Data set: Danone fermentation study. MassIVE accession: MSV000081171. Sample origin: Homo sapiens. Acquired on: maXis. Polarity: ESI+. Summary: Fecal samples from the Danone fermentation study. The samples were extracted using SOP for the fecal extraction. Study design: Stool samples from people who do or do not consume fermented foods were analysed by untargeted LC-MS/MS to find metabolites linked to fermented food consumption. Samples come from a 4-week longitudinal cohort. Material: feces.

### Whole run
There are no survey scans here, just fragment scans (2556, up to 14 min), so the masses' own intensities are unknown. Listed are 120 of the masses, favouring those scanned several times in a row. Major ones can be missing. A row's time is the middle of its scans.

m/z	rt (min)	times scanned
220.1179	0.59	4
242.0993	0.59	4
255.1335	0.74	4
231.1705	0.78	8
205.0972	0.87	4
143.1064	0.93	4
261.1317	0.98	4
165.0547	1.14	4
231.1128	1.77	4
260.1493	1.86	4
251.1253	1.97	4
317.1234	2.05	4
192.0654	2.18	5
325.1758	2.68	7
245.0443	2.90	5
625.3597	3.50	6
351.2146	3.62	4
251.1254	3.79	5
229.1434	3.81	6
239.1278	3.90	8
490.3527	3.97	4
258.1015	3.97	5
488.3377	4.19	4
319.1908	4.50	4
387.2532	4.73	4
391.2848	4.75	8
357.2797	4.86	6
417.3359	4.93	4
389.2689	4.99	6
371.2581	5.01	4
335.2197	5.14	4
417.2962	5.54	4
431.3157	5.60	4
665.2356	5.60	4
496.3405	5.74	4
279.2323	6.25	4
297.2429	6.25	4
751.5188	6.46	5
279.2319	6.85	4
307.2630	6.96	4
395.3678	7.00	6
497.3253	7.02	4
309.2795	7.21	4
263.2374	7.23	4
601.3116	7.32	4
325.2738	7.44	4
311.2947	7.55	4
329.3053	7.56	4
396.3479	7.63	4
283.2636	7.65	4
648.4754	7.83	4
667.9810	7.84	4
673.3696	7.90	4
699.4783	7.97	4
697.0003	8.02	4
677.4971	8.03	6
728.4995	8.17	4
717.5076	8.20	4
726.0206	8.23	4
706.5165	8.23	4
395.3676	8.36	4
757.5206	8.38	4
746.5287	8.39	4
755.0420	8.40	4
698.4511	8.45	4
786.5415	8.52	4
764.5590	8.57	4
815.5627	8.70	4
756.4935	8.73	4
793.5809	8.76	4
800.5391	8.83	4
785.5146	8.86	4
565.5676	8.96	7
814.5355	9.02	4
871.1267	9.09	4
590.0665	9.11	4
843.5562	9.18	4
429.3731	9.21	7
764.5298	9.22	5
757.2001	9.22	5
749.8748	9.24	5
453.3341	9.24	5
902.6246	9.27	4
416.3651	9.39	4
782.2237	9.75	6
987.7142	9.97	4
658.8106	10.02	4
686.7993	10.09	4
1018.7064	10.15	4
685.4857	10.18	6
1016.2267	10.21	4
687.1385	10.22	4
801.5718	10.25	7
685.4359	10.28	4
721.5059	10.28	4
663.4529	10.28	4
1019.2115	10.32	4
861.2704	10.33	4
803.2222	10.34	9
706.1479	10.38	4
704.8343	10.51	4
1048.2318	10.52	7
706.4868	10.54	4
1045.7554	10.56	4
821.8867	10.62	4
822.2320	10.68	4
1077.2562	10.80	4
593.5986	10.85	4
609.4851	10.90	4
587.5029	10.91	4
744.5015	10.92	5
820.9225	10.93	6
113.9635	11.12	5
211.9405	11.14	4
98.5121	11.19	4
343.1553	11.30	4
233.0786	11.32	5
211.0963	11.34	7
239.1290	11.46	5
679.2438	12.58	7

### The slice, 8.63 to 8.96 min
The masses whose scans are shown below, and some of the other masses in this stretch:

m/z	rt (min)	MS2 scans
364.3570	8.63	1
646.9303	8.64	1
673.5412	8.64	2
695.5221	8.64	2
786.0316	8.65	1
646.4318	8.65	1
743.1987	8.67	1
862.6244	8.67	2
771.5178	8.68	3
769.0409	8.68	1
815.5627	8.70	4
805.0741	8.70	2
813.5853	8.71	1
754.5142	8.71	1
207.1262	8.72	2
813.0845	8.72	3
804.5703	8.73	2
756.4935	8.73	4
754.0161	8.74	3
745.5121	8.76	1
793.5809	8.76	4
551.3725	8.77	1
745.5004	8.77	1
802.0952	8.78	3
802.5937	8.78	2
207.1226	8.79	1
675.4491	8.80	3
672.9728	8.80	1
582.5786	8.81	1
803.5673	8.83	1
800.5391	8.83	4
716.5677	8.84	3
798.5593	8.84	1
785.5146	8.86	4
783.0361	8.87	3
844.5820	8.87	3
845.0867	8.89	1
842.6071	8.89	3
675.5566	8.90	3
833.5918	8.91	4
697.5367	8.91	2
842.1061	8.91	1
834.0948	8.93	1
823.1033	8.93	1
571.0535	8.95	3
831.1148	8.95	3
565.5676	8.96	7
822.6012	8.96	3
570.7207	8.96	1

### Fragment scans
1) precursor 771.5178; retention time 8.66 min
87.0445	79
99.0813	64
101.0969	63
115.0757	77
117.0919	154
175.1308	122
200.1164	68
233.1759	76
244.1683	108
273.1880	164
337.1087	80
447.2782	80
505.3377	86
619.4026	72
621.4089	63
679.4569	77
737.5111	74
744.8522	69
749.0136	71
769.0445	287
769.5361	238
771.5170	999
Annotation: Small ions: 115.0757 C6H11O2+, 87.0445 C4H7O2+. No formula scored well. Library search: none.

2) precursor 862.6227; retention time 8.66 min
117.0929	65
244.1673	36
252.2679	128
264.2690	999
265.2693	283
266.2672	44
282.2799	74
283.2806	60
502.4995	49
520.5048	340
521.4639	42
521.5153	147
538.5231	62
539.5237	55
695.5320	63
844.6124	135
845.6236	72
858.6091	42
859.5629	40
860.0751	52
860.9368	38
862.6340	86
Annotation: A weak lead: Hex2Cer 34:1;O2, C46H87NO13, [M+H]+. Estimated probability 0.59.
Peak formulas, by exact mass: 862.6340 C46H88NO13+ (precursor); 844.6124 C46H86NO12+; 695.5320 C37H75O11+; 502.4995 C34H64NO+; 282.2799 C18H36NO+; 264.2690 C18H34N+; 252.2679 C17H34N+

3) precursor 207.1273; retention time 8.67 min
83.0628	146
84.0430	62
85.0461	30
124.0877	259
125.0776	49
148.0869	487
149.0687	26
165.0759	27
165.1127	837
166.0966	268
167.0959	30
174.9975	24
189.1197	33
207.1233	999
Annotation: No formula scored well. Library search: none.

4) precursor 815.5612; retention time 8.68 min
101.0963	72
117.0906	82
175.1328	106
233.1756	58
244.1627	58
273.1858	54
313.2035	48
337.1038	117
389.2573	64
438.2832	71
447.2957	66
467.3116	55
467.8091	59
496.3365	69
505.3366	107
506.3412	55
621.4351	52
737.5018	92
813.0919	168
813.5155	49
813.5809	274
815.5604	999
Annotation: Best ion formula, uncertain: C42H82NNaO10P+. The selected precursor is its M+1 isotope peak.

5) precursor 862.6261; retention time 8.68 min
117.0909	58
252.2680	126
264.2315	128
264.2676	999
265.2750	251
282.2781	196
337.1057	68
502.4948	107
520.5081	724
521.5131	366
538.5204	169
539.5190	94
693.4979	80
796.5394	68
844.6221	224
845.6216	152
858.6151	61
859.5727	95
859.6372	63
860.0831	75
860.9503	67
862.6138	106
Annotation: A weak lead: Hex2Cer 34:1;O2, C46H87NO13, [M+H]+. Estimated probability 0.58.
Peak formulas, by exact mass: 845.6216 C46H87NO12+•; 538.5204 C34H68NO3+; 520.5081 C34H66NO2+; 337.1057 C20H17O5+; 282.2781 C18H36NO+; 264.2676 C18H34N+; 264.2315 C17H30NO+; 252.2680 C17H34N+; 117.0909 C6H13O2+

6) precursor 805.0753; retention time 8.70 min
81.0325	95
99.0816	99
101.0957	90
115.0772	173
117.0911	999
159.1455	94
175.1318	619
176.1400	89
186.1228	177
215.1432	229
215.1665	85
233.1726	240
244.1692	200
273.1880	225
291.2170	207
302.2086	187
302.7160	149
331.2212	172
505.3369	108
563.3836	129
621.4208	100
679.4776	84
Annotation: Small ions: 117.0911 C6H13O2+. No formula scored well. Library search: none.

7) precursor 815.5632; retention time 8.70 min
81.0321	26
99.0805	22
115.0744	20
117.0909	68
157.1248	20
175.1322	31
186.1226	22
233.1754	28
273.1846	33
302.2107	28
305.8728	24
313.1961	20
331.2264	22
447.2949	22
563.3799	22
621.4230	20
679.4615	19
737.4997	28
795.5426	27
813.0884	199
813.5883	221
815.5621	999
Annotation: Small ions: 117.0909 C6H13O2+, 99.0805 C6H11O+. No formula scored well. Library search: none.

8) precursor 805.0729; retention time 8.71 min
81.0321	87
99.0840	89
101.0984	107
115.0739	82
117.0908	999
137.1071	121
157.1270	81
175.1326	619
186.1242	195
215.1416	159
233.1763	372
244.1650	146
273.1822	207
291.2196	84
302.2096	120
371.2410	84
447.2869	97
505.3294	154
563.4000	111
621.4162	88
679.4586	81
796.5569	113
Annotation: Small ions: 137.1071 C8H13N2+, 117.0908 C6H13O2+. No formula scored well. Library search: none.

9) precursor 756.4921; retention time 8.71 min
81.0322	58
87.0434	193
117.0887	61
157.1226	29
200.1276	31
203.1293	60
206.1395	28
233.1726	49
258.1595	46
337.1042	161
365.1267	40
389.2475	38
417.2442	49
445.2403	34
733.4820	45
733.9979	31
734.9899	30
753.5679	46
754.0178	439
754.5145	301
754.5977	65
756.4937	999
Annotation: Small ions: 157.1226 C9H17O2+, 87.0434 C4H7O2+. No formula scored well. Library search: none.

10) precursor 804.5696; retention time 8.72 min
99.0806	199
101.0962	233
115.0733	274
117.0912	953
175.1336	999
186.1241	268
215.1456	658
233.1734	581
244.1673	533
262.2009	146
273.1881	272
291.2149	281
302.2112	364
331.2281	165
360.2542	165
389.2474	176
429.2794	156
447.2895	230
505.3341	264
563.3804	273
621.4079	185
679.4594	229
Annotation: Small ions: 117.0912 C6H13O2+, 101.0962 C6H13O+, 99.0806 C6H11O+. No formula scored well. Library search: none.

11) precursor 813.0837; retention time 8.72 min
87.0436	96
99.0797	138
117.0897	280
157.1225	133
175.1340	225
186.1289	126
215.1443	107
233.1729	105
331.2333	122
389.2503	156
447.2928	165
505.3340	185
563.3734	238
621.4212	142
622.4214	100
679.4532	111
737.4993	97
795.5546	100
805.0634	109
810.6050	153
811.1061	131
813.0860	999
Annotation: Small ions: 157.1225 C9H17O2+, 87.0436 C4H7O2+. No formula scored well. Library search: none.

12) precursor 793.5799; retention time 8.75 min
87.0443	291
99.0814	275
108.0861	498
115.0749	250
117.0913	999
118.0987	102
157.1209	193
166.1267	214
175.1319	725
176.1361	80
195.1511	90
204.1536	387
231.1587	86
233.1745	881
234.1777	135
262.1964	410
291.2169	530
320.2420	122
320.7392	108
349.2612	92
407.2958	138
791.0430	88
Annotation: Small ions: 117.0913 C6H13O2+, 87.0443 C4H7O2+. No formula scored well. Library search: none.

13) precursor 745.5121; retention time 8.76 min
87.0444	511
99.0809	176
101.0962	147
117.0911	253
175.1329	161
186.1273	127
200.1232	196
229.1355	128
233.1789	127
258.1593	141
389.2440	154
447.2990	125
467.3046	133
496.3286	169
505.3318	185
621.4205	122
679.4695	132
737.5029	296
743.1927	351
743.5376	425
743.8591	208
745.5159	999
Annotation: Small ions: 117.0911 C6H13O2+, 101.0962 C6H13O+, 99.0809 C6H11O+, 87.0444 C4H7O2+. No formula scored well. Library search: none.

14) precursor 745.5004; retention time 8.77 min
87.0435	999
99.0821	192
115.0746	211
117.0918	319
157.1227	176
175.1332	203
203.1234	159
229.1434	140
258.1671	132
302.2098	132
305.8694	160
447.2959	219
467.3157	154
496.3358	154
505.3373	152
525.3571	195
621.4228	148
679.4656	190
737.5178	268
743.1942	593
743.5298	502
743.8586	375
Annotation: Small ions: 157.1227 C9H17O2+, 87.0435 C4H7O2+. No formula scored well. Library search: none.

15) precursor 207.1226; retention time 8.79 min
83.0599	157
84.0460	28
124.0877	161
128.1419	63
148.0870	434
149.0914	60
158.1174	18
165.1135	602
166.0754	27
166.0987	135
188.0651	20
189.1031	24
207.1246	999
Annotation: C10H15N4O+; most likely C10H14N4O as [M+H]+. No structure assigned. Estimated probability 0.81.
Peak formulas, by exact mass: 207.1246 C10H15N4O+ (precursor); 165.1135 C8H13N4+; 148.0870 C8H10N3+; 83.0599 C4H7N2+

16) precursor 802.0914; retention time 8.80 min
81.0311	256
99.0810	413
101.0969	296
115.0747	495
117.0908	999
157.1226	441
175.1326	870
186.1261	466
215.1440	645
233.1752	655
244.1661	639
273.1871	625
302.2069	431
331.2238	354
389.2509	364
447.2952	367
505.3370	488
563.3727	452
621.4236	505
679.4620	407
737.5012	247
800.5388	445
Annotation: Small ions: 157.1226 C9H17O2+, 117.0908 C6H13O2+, 99.0810 C6H11O+. No formula scored well. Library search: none.

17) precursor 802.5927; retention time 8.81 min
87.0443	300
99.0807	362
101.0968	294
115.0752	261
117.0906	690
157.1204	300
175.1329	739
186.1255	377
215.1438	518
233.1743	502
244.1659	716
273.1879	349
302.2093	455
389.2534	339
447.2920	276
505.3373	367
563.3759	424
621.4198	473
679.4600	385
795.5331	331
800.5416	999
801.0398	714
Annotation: Small ions: 115.0752 C6H11O2+, 99.0807 C6H11O+, 87.0443 C4H7O2+. No formula scored well. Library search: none.

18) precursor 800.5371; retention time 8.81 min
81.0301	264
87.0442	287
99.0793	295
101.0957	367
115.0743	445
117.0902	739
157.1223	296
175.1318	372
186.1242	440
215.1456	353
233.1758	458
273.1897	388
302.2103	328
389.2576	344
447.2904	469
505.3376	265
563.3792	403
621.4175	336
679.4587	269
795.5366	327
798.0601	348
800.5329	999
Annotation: Small ions: 157.1223 C9H17O2+, 87.0442 C4H7O2+. No formula scored well. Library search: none.

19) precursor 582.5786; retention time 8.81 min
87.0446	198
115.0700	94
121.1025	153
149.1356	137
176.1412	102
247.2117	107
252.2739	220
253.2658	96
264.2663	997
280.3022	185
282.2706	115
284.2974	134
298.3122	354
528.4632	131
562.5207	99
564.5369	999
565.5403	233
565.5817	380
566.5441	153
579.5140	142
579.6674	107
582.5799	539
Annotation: Small ions: 87.0446 C4H7O2+. No formula scored well. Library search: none.

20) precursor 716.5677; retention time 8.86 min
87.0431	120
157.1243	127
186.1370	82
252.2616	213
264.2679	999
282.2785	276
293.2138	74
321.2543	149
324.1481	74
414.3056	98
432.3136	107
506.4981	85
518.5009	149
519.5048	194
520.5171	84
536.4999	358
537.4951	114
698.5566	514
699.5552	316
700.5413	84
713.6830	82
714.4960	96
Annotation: C40H78NO9+; most likely C40H77NO9 as [M+H]+. No structure assigned. Estimated probability 0.92. Class: Sphingolipids.
Peak formulas, by exact mass: 698.5566 C40H76NO8+; 282.2785 C18H36NO+; 264.2679 C18H34N+; 87.0431 C4H7O2+

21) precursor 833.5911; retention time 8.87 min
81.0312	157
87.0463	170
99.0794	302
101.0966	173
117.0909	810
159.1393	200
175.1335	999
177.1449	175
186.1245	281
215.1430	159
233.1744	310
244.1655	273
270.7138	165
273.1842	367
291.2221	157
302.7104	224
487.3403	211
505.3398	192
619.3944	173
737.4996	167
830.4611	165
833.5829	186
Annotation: Small ions: 117.0909 C6H13O2+, 101.0966 C6H13O+. No formula scored well. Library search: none.

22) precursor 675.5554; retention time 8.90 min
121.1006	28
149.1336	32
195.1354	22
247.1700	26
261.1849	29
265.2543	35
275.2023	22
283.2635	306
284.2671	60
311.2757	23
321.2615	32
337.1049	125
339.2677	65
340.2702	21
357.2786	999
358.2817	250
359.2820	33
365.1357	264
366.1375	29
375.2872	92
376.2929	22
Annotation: Best ion formula, uncertain: C42H75O6+. This scan alone may not settle the call. Estimated probability 0.73.
Peak formulas, by exact mass: 375.2872 C24H39O3+; 357.2786 C24H37O2+; 339.2677 C24H35O+; 283.2635 C18H35O2+
Chance of each structure for C42H74O6 [M+H]+: CCCCCCC(O)CCCCCCCCCCC(=O)OC1CCC2(C)C(CCC3C2CC(O)C2(C)C(C(C)CCC(=O)O)CCC32)C1 (in silico) (0.06); CCCCCCC(O)CCCCCCCCCCC(=O)OC1CCC2(C)C(C1)CC(O)C1C2CCC2(C)C(C(C)CCC(=O)O)CCC12 (in silico) (0.04); none of these (0.90)

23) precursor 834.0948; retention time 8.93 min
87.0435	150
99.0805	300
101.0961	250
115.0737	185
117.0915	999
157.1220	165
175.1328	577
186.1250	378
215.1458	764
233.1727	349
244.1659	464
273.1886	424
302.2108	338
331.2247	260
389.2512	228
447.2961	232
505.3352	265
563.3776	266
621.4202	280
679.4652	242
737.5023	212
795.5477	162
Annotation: Small ions: 117.0915 C6H13O2+, 101.0961 C6H13O+, 99.0805 C6H11O+, 87.0435 C4H7O2+. No formula scored well. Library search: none.

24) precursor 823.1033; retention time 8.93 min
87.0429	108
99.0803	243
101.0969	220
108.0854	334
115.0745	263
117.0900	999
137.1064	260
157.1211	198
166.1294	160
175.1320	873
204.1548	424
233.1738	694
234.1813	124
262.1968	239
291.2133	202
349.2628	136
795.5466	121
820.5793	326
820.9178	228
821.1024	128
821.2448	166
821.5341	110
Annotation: Small ions: 99.0803 C6H11O+. No formula scored well. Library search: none.

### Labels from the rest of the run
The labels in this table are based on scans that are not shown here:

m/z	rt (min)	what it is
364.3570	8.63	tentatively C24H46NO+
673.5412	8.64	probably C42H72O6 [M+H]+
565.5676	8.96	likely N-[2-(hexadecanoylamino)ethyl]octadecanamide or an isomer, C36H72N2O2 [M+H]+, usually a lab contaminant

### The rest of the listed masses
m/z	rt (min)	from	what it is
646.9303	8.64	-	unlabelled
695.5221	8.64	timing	probably [M+Na]+ of the molecule that gives 673.5412 (C42H72O6)
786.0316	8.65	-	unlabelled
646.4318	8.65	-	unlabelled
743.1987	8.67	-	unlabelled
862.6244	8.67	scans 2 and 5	tentatively Hex2Cer 34:1;O2, C46H87NO13 [M+H]+
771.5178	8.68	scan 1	unlabelled
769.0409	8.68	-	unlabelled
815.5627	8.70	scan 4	perhaps an isotope peak of C42H82NNaO10P+
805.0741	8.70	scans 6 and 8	unlabelled
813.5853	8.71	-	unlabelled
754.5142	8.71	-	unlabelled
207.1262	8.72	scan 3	unlabelled
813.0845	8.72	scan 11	unlabelled
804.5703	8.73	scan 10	unlabelled
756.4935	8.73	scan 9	unlabelled
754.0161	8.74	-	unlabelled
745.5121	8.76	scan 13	unlabelled
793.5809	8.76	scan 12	unlabelled
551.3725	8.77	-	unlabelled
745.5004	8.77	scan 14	unlabelled
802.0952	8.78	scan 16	unlabelled
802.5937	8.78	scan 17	unlabelled
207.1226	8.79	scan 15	probably C10H14N4O [M+H]+
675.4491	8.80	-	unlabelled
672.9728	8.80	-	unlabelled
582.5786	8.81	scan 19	unlabelled
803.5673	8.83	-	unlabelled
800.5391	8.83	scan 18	unlabelled
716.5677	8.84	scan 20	probably C40H77NO9 [M+H]+
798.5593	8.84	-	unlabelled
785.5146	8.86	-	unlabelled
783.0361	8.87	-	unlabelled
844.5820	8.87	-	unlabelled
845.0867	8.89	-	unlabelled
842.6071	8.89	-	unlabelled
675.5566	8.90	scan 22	tentatively C42H75O6+
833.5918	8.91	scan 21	unlabelled
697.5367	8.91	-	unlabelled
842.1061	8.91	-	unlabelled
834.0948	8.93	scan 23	unlabelled
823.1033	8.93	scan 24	unlabelled
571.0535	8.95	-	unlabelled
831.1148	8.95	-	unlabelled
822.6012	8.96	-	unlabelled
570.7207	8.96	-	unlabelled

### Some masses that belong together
- At 8.64 min, 2 masses probably come from one molecule, C42H72O6: 673.5412 [M+H]+ and 695.5221 [M+Na]+.